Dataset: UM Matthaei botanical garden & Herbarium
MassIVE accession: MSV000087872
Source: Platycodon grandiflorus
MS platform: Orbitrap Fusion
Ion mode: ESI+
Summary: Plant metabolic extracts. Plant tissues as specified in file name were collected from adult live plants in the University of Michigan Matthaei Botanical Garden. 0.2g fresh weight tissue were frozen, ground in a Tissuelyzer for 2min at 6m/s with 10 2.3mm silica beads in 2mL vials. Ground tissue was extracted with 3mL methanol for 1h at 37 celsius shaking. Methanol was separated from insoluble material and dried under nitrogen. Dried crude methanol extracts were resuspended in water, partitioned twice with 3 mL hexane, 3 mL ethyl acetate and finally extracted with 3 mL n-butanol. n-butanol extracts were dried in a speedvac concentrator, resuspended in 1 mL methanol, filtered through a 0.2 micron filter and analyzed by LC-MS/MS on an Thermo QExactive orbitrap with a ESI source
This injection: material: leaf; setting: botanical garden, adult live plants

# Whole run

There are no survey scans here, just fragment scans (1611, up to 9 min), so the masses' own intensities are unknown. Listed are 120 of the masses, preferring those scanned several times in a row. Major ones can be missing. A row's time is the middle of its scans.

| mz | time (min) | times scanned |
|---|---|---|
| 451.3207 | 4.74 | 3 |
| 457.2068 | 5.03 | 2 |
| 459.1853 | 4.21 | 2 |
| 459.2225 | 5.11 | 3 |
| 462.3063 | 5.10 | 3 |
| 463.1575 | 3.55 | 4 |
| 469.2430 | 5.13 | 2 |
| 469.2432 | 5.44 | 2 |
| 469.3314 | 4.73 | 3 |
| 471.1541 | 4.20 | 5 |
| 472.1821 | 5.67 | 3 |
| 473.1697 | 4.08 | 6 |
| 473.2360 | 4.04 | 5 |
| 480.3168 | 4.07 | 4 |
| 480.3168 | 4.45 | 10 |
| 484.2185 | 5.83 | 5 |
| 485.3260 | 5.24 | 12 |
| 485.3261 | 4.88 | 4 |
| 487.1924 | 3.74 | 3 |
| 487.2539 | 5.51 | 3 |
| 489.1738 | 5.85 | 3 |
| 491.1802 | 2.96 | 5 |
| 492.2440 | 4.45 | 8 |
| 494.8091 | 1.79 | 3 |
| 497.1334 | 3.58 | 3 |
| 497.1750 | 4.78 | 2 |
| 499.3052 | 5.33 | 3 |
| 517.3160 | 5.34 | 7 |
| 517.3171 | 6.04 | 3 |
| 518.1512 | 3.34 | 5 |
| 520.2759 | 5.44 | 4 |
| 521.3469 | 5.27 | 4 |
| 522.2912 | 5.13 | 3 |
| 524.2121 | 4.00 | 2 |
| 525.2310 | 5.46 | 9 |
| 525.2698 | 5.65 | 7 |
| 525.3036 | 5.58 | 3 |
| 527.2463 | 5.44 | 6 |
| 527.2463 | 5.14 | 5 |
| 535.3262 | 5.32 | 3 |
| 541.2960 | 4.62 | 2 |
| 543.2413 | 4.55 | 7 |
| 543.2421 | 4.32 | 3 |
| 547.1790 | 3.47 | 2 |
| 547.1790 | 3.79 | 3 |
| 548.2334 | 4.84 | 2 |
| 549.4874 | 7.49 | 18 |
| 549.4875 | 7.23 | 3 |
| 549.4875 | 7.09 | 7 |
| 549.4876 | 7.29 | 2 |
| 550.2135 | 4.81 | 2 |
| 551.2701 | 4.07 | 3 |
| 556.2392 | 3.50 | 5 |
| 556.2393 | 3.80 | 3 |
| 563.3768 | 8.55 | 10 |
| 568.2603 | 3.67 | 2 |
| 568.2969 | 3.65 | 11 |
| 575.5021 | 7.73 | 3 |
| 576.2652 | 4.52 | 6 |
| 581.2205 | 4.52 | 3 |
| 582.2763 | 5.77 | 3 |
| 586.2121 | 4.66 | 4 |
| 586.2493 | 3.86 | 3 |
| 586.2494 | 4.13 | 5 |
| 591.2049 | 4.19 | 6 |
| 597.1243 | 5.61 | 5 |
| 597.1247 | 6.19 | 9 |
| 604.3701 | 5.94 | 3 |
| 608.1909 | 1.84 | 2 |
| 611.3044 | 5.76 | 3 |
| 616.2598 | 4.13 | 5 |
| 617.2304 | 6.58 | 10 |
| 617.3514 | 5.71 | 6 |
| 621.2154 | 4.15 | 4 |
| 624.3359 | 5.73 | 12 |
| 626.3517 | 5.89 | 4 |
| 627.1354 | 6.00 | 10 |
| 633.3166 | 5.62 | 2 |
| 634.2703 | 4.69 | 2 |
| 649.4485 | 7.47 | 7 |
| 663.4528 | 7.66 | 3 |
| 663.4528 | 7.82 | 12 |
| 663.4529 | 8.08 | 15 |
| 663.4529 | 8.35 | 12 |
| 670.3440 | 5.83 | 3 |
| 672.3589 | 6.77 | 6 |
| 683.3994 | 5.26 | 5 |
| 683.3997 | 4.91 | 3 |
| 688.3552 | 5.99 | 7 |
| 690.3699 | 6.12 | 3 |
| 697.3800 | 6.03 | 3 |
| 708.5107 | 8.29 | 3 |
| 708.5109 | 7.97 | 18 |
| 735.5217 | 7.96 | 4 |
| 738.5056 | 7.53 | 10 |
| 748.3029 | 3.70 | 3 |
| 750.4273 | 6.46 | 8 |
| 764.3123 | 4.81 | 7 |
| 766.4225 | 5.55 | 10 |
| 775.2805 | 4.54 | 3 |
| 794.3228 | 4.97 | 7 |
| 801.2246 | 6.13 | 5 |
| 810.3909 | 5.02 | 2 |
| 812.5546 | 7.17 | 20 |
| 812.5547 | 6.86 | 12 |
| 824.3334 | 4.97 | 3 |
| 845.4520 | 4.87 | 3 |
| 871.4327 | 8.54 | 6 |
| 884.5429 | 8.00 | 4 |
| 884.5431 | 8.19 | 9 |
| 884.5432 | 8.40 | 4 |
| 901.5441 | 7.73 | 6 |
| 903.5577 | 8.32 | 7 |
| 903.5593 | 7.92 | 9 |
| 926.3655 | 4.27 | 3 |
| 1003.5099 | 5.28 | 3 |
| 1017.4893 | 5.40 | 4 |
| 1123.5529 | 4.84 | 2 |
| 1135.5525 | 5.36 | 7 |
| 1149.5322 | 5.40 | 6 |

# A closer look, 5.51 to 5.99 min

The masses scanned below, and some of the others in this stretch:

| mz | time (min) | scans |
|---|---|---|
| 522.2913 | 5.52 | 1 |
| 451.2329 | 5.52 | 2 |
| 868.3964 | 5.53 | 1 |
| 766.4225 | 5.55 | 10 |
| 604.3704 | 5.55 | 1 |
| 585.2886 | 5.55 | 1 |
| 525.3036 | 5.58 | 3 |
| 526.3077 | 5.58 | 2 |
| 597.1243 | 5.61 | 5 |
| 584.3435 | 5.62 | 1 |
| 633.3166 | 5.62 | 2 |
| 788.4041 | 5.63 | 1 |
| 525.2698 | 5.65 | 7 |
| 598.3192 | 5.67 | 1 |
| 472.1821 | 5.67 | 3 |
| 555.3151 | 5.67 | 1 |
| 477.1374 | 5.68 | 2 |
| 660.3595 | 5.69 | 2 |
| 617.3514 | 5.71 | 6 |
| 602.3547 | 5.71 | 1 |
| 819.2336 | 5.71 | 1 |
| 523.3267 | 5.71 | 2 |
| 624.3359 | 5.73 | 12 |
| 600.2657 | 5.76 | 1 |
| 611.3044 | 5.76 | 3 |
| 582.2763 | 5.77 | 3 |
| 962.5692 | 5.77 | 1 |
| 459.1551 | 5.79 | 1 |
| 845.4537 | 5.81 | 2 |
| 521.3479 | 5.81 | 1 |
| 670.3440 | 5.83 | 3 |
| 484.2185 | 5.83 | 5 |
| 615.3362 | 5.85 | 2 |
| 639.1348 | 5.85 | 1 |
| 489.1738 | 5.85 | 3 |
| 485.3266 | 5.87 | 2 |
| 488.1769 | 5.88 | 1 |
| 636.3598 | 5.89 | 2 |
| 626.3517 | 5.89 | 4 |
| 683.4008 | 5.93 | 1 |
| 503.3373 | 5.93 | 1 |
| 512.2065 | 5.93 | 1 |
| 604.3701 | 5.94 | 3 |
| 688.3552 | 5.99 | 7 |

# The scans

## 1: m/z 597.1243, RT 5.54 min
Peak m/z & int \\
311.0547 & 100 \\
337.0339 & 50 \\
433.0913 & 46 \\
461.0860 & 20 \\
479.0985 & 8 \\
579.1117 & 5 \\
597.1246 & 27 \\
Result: Ranked ion formulas (unconfirmed): C27H26NaO14+ 0.25.

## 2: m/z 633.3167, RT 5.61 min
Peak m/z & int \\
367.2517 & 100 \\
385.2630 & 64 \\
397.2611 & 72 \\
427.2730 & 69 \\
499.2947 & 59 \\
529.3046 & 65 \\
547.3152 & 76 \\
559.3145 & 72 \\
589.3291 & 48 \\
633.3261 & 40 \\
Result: Losses from the precursor: CO2 to 589.3291, C2H2O3 to 559.3145, C3H2O3 to 547.3152.

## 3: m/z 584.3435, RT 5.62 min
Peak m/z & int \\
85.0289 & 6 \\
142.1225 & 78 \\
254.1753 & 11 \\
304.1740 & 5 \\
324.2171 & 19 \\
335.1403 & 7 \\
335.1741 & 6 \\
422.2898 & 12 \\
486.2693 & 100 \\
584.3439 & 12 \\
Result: Ion formula probably C30H50NO10+. This scan alone may not settle the call. Estimated probability 0.88.
Peak assignments:
  584.3439 = precursor
  486.2693 = C24H40NO9+ loss of C6H10O
  422.2898 = C24H40NO5+
  324.2171 = C18H30NO4+
  304.1740 = C14H26NO6+
  254.1753 = C14H24NO3+
  85.0289 = C4H5O2+

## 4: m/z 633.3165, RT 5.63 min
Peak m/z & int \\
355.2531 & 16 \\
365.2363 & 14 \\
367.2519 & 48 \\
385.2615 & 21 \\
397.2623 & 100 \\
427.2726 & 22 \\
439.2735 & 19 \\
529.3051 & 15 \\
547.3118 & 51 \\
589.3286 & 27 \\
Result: Losses from the precursor: CO2 to 589.3286. Ranked ion formulas (unconfirmed): C27H55O12P2+ 0.15.

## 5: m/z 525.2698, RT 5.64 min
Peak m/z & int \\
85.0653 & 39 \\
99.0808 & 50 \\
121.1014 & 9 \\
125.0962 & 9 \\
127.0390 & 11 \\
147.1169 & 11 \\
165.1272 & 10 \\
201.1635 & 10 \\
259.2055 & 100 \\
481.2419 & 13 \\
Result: Ion formula probably C27H41O10+. This scan alone may not settle the call. Estimated probability 0.77.
Peak assignments:
  481.2419 = C25H37O9+ loss of C2H4O
  259.2055 = C18H27O+
  201.1635 = C15H21+
  165.1272 = C11H17O+
  147.1169 = C11H15+
  127.0390 = C6H7O3+
  125.0962 = C8H13O+
  121.1014 = C9H13+
  99.0808 = C6H11O+
  85.0653 = C5H9O+

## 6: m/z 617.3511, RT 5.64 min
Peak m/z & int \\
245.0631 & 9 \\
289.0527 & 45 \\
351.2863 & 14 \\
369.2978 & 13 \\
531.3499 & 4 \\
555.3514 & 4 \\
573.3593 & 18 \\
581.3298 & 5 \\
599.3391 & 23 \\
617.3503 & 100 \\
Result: C29H54NaO12+; most likely C29H54O12 as [M+Na]+. No structure assigned. Estimated probability 0.88.
Peak assignments:
  617.3503 = precursor
  599.3391 = C29H52NaO11+ loss of H2O
  573.3593 = C28H54NaO10+ loss of CO2
  555.3514 = C28H52NaO9+ loss of CH2O3
  531.3499 = C26H52NaO9+ loss of C3H2O3
  369.2978 = C20H42NaO4+
  351.2863 = C20H40NaO3+
  289.0527 = C9H14NaO9+
  245.0631 = C8H14NaO7+

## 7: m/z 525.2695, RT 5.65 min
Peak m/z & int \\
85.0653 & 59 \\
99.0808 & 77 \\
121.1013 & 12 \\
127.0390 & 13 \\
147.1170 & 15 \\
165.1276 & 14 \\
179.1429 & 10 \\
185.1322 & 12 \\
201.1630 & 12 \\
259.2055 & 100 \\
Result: Ion formula probably C27H41O10+. This scan alone may not settle the call. Estimated probability 0.77.
Peak assignments:
  259.2055 = C18H27O+
  201.1630 = C15H21+
  185.1322 = C14H17+
  179.1429 = C12H19O+
  165.1276 = C11H17O+
  147.1170 = C11H15+
  127.0390 = C6H7O3+
  121.1013 = C9H13+
  99.0808 = C6H11O+
  85.0653 = C5H9O+

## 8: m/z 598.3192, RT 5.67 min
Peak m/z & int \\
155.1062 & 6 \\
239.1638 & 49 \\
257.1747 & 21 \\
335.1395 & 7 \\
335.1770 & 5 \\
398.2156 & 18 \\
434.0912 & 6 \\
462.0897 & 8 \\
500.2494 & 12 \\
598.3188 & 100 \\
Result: Ion formula probably C30H48NO11+. This scan alone may not settle the call. Estimated probability 0.77.
Peak assignments:
  598.3188 = precursor
  500.2494 = C24H38NO10+ loss of C6H10O
  398.2156 = C20H32NO7+
  257.1747 = C14H25O4+
  239.1638 = C14H23O3+
  155.1062 = C9H15O2+

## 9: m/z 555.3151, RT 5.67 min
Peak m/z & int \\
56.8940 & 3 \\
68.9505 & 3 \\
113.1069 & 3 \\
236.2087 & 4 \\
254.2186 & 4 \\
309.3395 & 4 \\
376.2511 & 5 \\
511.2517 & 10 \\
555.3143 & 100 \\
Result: Ion formula probably C29H47O10+. This scan alone may not settle the call.

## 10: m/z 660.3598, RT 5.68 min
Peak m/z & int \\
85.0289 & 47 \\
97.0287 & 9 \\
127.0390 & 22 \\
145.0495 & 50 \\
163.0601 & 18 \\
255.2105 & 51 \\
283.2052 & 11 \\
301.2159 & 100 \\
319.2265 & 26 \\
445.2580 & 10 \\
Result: Tentatively Steviolbioside, C=C1CC23CCC4C(C)(C(=O)O)CCCC4(C)C2CCC1(OC1OC(CO)C(O)C(O)C1OC1OC(CO)C(O)C(O)C1O)C3 or a related isomer (C32H50O13, [M+NH4]+). Estimated probability 0.69.
Chance of each structure for C32H50O13 [M+NH4]+:
  Steviolbioside, C=C1CC23CCC4C(C)(C(=O)O)CCCC4(C)C2CCC1(OC1OC(CO)C(O)C(O)C1OC1OC(CO)C(O)C(O)C1O)C3: 16%
  none of these: 84%
Peak assignments:
  319.2265 = C20H31O3+
  301.2159 = C20H29O2+
  283.2052 = C20H27O+
  255.2105 = C19H27+
  163.0601 = C6H11O5+
  145.0495 = C6H9O4+
  127.0390 = C6H7O3+
  97.0287 = C5H5O2+
  85.0289 = C4H5O2+

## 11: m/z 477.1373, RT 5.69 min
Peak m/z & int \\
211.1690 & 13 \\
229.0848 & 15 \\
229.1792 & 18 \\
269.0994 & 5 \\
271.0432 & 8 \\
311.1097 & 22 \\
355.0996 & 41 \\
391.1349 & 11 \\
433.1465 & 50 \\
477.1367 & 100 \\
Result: C21H26NaO11+; most likely C21H26O11 as [M+Na]+. No structure assigned. Estimated probability 0.95.
Chance of each structure for C21H26O11 [M+Na]+:
  CC(=CCOC(=O)c1ccccc1)COC1OC(COC(=O)CC(=O)O)C(O)C(O)C1O (in silico): 15%
  none of these: 85%
Peak assignments:
  477.1367 = precursor
  433.1465 = C20H26NaO9+ loss of CO2
  391.1349 = C18H24NaO8+ loss of C3H2O3
  355.0996 = C14H20NaO9+
  311.1097 = C13H20NaO7+
  271.0432 = C9H12NaO8+
  269.0994 = C11H18NaO6+
  211.1690 = C13H23O2+

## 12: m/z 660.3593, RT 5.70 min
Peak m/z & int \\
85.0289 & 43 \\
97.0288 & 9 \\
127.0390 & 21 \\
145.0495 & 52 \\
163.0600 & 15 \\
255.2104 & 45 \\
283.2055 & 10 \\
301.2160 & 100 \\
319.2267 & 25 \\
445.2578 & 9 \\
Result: Tentatively Steviolbioside, C=C1CC23CCC4C(C)(C(=O)O)CCCC4(C)C2CCC1(OC1OC(CO)C(O)C(O)C1OC1OC(CO)C(O)C(O)C1O)C3 or a related isomer (C32H50O13, [M+NH4]+). Estimated probability 0.69.
Chance of each structure for C32H50O13 [M+NH4]+:
  Steviolbioside, C=C1CC23CCC4C(C)(C(=O)O)CCCC4(C)C2CCC1(OC1OC(CO)C(O)C(O)C1OC1OC(CO)C(O)C(O)C1O)C3: 16%
  none of these: 84%
Peak assignments:
  319.2267 = C20H31O3+
  301.2160 = C20H29O2+
  283.2055 = C20H27O+
  255.2104 = C19H27+
  163.0600 = C6H11O5+
  145.0495 = C6H9O4+
  127.0390 = C6H7O3+
  97.0288 = C5H5O2+
  85.0289 = C4H5O2+

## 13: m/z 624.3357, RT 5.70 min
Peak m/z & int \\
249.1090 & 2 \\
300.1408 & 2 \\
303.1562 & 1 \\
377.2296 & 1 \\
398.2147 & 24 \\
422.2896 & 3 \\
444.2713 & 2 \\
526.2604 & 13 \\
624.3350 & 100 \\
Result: Ranked ion formulas (unconfirmed): C30H51NNaO11+ 0.11.

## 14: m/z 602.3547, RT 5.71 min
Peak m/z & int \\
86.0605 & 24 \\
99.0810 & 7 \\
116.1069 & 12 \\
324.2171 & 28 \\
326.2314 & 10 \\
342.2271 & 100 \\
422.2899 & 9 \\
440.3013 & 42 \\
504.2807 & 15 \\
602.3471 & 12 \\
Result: Losses from the precursor: C6H10O5 to 440.3013. Ranked ion formulas (unconfirmed): C30H52NO11+ 0.58. Under C30H52NO11+: assigned product ions: 504.2807 C24H42NO10+, 440.3013 C24H42NO6+, 422.2899 C24H40NO5+, 342.2271 C18H32NO5+, 326.2314 C18H32NO4+, 324.2171 C18H30NO4+, 99.0810 C6H11O+.

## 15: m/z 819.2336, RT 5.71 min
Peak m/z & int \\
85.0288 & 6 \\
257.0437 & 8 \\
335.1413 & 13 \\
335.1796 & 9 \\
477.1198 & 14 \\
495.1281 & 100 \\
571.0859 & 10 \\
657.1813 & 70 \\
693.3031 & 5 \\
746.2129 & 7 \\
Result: Ion formula probably C45H39O15+. This scan alone may not settle the call. Estimated probability 0.54.
Peak assignments:
  571.0859 = C30H19O12+
  495.1281 = C26H23O10+
  477.1198 = C26H21O9+
  335.1796 = C26H23+
  335.1413 = C25H19O+
  257.0437 = C14H9O5+
  85.0288 = C4H5O2+

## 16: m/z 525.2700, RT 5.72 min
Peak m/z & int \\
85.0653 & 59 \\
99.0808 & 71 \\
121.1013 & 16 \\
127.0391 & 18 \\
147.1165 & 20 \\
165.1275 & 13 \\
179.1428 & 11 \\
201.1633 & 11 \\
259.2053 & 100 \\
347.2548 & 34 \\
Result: Ion formula probably C27H41O10+. This scan alone may not settle the call. Estimated probability 0.74.
Peak assignments:
  259.2053 = C18H27O+
  201.1633 = C15H21+
  179.1428 = C12H19O+
  165.1275 = C11H17O+
  147.1165 = C11H15+
  127.0391 = C6H7O3+
  121.1013 = C9H13+
  99.0808 = C6H11O+
  85.0653 = C5H9O+

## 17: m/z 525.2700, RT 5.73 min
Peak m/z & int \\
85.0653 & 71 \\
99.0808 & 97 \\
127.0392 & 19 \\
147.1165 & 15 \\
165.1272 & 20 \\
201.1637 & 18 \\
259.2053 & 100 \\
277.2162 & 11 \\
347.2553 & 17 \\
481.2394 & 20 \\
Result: Ion formula probably C27H41O10+. This scan alone may not settle the call. Estimated probability 0.73.
Peak assignments:
  277.2162 = C18H29O2+
  259.2053 = C18H27O+
  201.1637 = C15H21+
  165.1272 = C11H17O+
  147.1165 = C11H15+
  127.0392 = C6H7O3+
  99.0808 = C6H11O+
  85.0653 = C5H9O+

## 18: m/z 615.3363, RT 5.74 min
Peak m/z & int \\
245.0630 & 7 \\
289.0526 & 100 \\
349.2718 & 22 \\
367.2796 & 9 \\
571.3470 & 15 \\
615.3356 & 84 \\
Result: C29H52NaO12+; most likely C29H52O12 as [M+Na]+. No structure assigned. Estimated probability 0.89.
Peak assignments:
  615.3356 = precursor
  571.3470 = C28H52NaO10+ loss of CO2
  289.0526 = C9H14NaO9+
  245.0630 = C8H14NaO7+

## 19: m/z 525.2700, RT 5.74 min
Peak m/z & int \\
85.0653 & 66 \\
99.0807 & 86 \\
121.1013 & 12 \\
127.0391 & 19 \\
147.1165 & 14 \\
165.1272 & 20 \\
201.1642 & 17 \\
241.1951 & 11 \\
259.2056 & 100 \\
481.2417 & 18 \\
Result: Ion formula probably C27H41O10+. This scan alone may not settle the call. Estimated probability 0.68.
Peak assignments:
  481.2417 = C25H37O9+ loss of C2H4O
  259.2056 = C18H27O+
  241.1951 = C18H25+
  201.1642 = C15H21+
  165.1272 = C11H17O+
  147.1165 = C11H15+
  127.0391 = C6H7O3+
  121.1013 = C9H13+
  99.0807 = C6H11O+
  85.0653 = C5H9O+

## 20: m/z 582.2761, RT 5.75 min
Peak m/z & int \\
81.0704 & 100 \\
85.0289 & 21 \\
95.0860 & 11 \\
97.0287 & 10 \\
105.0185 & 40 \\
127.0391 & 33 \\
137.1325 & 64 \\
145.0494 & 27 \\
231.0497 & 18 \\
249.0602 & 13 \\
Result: C25H44NO14+; most likely C25H40O14 as [M+NH4]+. No structure assigned. Estimated probability 0.99.
Peak assignments:
  249.0602 = C9H13O8+
  231.0497 = C9H11O7+
  145.0494 = C6H9O4+
  137.1325 = C10H17+
  127.0391 = C6H7O3+
  105.0185 = C3H5O4+
  97.0287 = C5H5O2+
  95.0860 = C7H11+
  85.0289 = C4H5O2+
  81.0704 = C6H9+

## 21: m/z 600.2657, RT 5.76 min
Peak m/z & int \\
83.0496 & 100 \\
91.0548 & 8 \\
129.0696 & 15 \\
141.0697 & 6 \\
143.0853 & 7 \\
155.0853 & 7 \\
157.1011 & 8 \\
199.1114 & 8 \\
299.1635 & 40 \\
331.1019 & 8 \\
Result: C28H42NO13+; most likely C28H38O13 as [M+NH4]+. No structure assigned. Estimated probability 0.86.
Peak assignments:
  331.1019 = C14H19O9+
  299.1635 = C19H23O3+
  199.1114 = C14H15O+
  157.1011 = C12H13+
  155.0853 = C12H11+
  143.0853 = C11H11+
  141.0697 = C11H9+
  129.0696 = C10H9+
  91.0548 = C7H7+
  83.0496 = C5H7O+

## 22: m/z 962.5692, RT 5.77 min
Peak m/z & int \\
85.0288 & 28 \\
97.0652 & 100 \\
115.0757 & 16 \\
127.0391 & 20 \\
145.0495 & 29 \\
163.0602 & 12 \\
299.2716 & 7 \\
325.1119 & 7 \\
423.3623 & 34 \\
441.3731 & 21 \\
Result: C48H84NO18+; most likely C48H80O18 as [M+NH4]+. No structure assigned. Estimated probability 0.78.
Chance of each structure for C48H80O18 [M+NH4]+:
  CC(C)=CCCC(C)(OC1OC(COC2OC(CO)C(O)C(O)C2O)C(O)C(O)C1O)C1CCC2(C)C1C(=O)CC1C3(C)CCC(OC4OC(CO)C(O)C(O)C4O)C(C)(C)C3CCC12C: 17%
  CC(C)=CC(O)C(O)C(C)C1CCC2(C)C3CCC4C(C)(C)C(OC5OC(CO)C(O)C(OC6OC(CO)C(O)C(O)C6O)C5OC5OC(CO)C(O)C(O)C5O)CCC45CC35CCC12C: 5%
  none of these: 78%
Peak assignments:
  441.3731 = C30H49O2+
  423.3623 = C30H47O+
  325.1119 = C12H21O10+
  299.2716 = C22H35+
  163.0602 = C6H11O5+
  145.0495 = C6H9O4+
  127.0391 = C6H7O3+
  115.0757 = C6H11O2+
  97.0652 = C6H9O+
  85.0288 = C4H5O2+

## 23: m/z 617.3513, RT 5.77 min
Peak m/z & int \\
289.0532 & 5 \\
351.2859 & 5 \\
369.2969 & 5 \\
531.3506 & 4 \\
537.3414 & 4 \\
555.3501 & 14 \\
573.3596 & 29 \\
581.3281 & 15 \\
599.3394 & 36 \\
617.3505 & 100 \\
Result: C29H54NaO12+; most likely C29H54O12 as [M+Na]+. No structure assigned. Estimated probability 0.82.
Peak assignments:
  617.3505 = precursor
  599.3394 = C29H52NaO11+ loss of H2O
  573.3596 = C28H54NaO10+ loss of CO2
  555.3501 = C28H52NaO9+ loss of CH2O3
  537.3414 = C28H50NaO8+ loss of CH4O4
  531.3506 = C26H52NaO9+ loss of C3H2O3
  369.2969 = C20H42NaO4+
  351.2859 = C20H40NaO3+
  289.0532 = C9H14NaO9+

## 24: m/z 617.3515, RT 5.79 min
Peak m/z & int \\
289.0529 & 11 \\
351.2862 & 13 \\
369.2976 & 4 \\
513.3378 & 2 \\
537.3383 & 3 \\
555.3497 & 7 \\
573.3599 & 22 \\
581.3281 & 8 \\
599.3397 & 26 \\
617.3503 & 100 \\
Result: C29H54NaO12+; most likely C29H54O12 as [M+Na]+. No structure assigned. Estimated probability 0.84.
Peak assignments:
  617.3503 = precursor
  599.3397 = C29H52NaO11+ loss of H2O
  573.3599 = C28H54NaO10+ loss of CO2
  555.3497 = C28H52NaO9+ loss of CH2O3
  537.3383 = C28H50NaO8+ loss of CH4O4
  513.3378 = C26H50NaO8+
  369.2976 = C20H42NaO4+
  351.2862 = C20H40NaO3+
  289.0529 = C9H14NaO9+

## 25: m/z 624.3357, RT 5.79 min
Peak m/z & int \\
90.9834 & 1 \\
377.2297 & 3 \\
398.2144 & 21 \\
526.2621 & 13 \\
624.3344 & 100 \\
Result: Ion formula probably C30H51NNaO11+. Another ion of the same compound would help confirm this. Estimated probability 0.56.
Peak assignments:
  624.3344 = precursor
  398.2144 = C18H33NNaO7+
  377.2297 = C20H34NaO5+

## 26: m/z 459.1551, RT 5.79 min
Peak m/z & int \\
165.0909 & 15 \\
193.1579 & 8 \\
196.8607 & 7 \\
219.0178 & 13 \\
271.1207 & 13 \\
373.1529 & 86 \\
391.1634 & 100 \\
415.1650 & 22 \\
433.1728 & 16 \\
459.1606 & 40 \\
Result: Losses from the precursor: CO2 to 415.1650, C3H2O3 to 373.1529. Ranked ion formulas (unconfirmed): C26H23N2O6+ 0.30.

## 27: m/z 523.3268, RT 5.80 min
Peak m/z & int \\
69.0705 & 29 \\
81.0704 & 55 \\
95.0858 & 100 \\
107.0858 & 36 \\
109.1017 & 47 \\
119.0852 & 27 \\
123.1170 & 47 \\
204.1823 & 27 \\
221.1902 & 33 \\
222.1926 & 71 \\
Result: Ion formula probably C29H47O8+. Estimated probability 0.81.
Peak assignments:
  221.1902 = C15H25O+
  123.1170 = C9H15+
  119.0852 = C9H11+
  109.1017 = C8H13+
  107.0858 = C8H11+
  95.0858 = C7H11+
  81.0704 = C6H9+
  69.0705 = C5H9+

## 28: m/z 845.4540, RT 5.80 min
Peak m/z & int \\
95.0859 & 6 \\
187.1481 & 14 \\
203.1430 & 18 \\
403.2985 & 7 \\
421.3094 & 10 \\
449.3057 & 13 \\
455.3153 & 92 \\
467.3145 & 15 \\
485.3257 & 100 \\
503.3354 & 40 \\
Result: C42H69O17+; most likely C42H68O17 as [M+H]+. No structure assigned. Estimated probability 0.99. Class: Prenol lipids.
Chance of each structure for C42H68O17 [M+H]+:
  Platycoside K, CC1(C)CCC2(C(=O)O)C(O)CC3(C)C(=CCC4C5(C)CC(O)C(OC6OC(CO)C(O)C(OC7OC(CO)C(O)C(O)C7O)C6O)C(CO)(CO)C5CCC43C)C2C1: 24%
  CC1(C)CCC2(C(=O)O)C(O)CC3(C)C(=CCC4C5(C)CC(O)C(OC6OC(CO)C(O)C(O)C6OC6OC(CO)C(O)C(O)C6O)C(CO)(CO)C5CCC43C)C2C1: 7%
  none of these: 69%
Peak assignments:
  503.3354 = C30H47O6+
  485.3257 = C30H45O5+
  467.3145 = C30H43O4+
  455.3153 = C29H43O4+
  449.3057 = C30H41O3+
  421.3094 = C29H41O2+
  403.2985 = C29H39O+
  203.1430 = C14H19O+
  187.1481 = C14H19+
  95.0859 = C7H11+

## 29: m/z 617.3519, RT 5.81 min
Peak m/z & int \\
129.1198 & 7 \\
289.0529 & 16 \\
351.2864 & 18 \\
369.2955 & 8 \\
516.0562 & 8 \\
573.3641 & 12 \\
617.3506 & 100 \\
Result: C29H54NaO12+; most likely C29H54O12 as [M+Na]+. No structure assigned. Estimated probability 0.83.
Peak assignments:
  617.3506 = precursor
  573.3641 = C28H54NaO10+ loss of CO2
  369.2955 = C20H42NaO4+
  351.2864 = C20H40NaO3+
  289.0529 = C9H14NaO9+

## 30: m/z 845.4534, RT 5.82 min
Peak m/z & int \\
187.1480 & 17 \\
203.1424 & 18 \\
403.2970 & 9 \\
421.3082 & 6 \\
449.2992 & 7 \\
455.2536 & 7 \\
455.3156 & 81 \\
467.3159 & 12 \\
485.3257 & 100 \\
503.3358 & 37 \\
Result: C42H69O17+; most likely C42H68O17 as [M+H]+. No structure assigned. Estimated probability 0.97. Class: Prenol lipids.
Chance of each structure for C42H68O17 [M+H]+:
  Platycoside K, CC1(C)CCC2(C(=O)O)C(O)CC3(C)C(=CCC4C5(C)CC(O)C(OC6OC(CO)C(O)C(OC7OC(CO)C(O)C(O)C7O)C6O)C(CO)(CO)C5CCC43C)C2C1: 24%
  CC1(C)CCC2(C(=O)O)C(O)CC3(C)C(=CCC4C5(C)CC(O)C(OC6OC(CO)C(O)C(O)C6OC6OC(CO)C(O)C(O)C6O)C(CO)(CO)C5CCC43C)C2C1: 7%
  none of these: 69%
Peak assignments:
  503.3358 = C30H47O6+
  485.3257 = C30H45O5+
  467.3159 = C30H43O4+
  455.3156 = C29H43O4+
  421.3082 = C29H41O2+
  203.1424 = C14H19O+
  187.1480 = C14H19+

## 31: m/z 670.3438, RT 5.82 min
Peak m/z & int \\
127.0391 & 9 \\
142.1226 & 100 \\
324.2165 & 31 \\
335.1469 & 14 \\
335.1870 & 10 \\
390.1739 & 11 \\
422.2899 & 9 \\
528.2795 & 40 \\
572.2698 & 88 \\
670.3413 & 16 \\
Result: Low-mass fragments fit 127.0391 C6H7O3+.

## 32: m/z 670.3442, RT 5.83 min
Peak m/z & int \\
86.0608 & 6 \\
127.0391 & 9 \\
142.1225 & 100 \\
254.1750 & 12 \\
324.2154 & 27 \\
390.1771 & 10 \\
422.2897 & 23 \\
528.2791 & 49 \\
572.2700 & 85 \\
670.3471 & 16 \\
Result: Low-mass fragments fit 127.0391 C6H7O3+, 86.0608 C4H8NO+.

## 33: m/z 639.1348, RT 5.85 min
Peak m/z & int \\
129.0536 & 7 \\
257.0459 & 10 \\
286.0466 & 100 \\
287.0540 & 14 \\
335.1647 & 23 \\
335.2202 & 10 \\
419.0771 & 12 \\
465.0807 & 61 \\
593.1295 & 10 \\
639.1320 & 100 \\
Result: C29H28NaO15+; most likely C29H28O15 as [M+Na]+. No structure assigned. This scan alone may not settle the call. Estimated probability 0.71.
Peak assignments:
  639.1320 = precursor
  593.1295 = C28H26NaO13+ loss of CH2O2
  419.0771 = C23H15O8+
  335.1647 = C22H23O3+
  286.0466 = C15H10O6+•
  257.0459 = C14H9O5+

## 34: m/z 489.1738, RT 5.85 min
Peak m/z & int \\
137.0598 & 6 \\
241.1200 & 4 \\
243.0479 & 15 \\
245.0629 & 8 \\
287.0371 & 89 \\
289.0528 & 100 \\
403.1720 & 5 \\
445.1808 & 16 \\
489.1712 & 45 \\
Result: C23H30NaO10+; most likely C23H30O10 as [M+Na]+. No structure assigned. Estimated probability 0.79.
Peak assignments:
  489.1712 = precursor
  445.1808 = C22H30NaO8+ loss of CO2
  403.1720 = C20H28NaO7+ loss of C3H2O3
  289.0528 = C9H14NaO9+
  287.0371 = C9H12NaO9+
  245.0629 = C8H14NaO7+
  243.0479 = C8H12NaO7+
  241.1200 = C14H18NaO2+
  137.0598 = C8H9O2+

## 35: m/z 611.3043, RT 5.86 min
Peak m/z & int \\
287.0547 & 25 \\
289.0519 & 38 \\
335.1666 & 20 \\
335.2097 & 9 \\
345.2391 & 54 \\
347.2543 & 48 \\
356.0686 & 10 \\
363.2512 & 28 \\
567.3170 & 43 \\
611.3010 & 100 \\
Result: C29H48NaO12+; most likely C29H48O12 as [M+Na]+. No structure assigned. Estimated probability 0.93.
Peak assignments:
  611.3010 = precursor
  567.3170 = C28H48NaO10+ loss of CO2
  347.2543 = C20H36NaO3+
  345.2391 = C20H34NaO3+
  335.1666 = C13H28NaO8+
  289.0519 = C9H14NaO9+
  287.0547 = C15H11O6+

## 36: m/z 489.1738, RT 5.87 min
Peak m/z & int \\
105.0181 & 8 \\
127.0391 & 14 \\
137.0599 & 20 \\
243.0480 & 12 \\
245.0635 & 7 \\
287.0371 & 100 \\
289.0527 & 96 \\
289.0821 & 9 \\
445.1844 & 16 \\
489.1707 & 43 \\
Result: C23H30NaO10+; most likely C23H30O10 as [M+Na]+. No structure assigned. Estimated probability 0.78.
Peak assignments:
  489.1707 = precursor
  445.1844 = C22H30NaO8+ loss of CO2
  289.0527 = C9H14NaO9+
  287.0371 = C9H12NaO9+
  245.0635 = C8H14NaO7+
  243.0480 = C8H12NaO7+
  137.0599 = C8H9O2+
  127.0391 = C6H7O3+
  105.0181 = C3H5O4+

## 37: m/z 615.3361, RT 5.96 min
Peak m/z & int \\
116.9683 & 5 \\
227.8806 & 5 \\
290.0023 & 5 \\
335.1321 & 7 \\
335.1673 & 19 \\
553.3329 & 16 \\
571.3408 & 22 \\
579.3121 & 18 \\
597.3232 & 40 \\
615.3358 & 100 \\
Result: C29H52NaO12+; most likely C29H52O12 as [M+Na]+. No structure assigned. This scan alone may not settle the call. Estimated probability 0.81.
Peak assignments:
  615.3358 = precursor
  597.3232 = C29H50NaO11+ loss of H2O
  553.3329 = C28H50NaO9+ loss of CH2O3
  335.1673 = C13H28NaO8+

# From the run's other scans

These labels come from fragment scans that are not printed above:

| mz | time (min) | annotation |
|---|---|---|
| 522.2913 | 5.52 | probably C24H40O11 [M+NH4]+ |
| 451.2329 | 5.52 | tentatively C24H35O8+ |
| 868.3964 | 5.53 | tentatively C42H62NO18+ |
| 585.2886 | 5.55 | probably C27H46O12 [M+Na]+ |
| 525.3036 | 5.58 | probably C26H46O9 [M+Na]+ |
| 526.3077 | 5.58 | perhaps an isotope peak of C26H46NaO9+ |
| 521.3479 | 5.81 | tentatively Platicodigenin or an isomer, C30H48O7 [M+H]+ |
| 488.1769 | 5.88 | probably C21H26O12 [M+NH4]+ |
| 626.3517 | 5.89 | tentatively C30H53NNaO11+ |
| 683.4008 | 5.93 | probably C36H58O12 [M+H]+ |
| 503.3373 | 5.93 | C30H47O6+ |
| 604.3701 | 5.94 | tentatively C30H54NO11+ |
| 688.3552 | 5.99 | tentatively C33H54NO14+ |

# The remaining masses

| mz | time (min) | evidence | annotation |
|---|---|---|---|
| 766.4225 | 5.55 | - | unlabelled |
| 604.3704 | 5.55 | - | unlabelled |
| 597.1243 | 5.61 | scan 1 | unlabelled |
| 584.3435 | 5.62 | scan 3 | tentatively C30H50NO10+ |
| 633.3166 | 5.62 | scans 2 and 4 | unlabelled |
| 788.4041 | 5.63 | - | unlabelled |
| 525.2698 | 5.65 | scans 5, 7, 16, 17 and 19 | tentatively C27H41O10+ |
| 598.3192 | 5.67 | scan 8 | tentatively C30H48NO11+ |
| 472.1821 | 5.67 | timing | probably [M+NH4]+ of the molecule that gives 477.1374 (C21H26O11) |
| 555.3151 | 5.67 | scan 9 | tentatively C29H47O10+ |
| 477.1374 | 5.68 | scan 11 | probably C21H26O11 [M+Na]+ |
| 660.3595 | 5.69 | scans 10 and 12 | tentatively Steviolbioside or an isomer, C32H50O13 [M+NH4]+ |
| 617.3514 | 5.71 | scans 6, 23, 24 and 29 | probably C29H54O12 [M+Na]+ |
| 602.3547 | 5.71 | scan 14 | unlabelled |
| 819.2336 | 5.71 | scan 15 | tentatively C45H39O15+ |
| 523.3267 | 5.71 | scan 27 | tentatively C29H47O8+ |
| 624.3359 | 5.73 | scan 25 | tentatively C30H51NNaO11+ |
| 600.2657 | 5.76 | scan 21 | probably C28H38O13 [M+NH4]+ |
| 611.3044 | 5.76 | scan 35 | probably C29H48O12 [M+Na]+ |
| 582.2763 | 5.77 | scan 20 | probably C25H40O14 [M+NH4]+ |
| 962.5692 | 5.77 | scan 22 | probably C48H80O18 [M+NH4]+ |
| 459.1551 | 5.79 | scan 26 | unlabelled |
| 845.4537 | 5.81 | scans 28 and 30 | probably C42H68O17 [M+H]+ |
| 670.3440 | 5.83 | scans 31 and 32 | unlabelled |
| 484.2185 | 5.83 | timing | probably [M+NH4]+ of the molecule that gives 489.1738 (C23H30O10) |
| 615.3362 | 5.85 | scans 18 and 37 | probably C29H52O12 [M+Na]+ |
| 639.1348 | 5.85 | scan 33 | probably C29H28O15 [M+Na]+ |
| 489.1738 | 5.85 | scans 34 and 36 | probably C23H30O10 [M+Na]+ |
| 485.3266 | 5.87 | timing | probably [M+H-2H2O]+ of the molecule that gives 521.3479 (tentatively Platicodigenin or an isomer) |
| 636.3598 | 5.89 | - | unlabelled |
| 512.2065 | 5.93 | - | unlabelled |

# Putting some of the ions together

- At 5.68 min, 2 masses probably come from one molecule, C21H26O11: 477.1374 [M+Na]+ and 472.1821 [M+NH4]+.
- At 5.81 min, 2 masses probably come from one molecule, tentatively Platicodigenin or an isomer (C30H48O7): 521.3479 [M+H]+ and 485.3266 [M+H-2H2O]+.
- At 5.85 min, 2 masses probably come from one molecule, C23H30O10: 489.1738 [M+Na]+ and 484.2185 [M+NH4]+.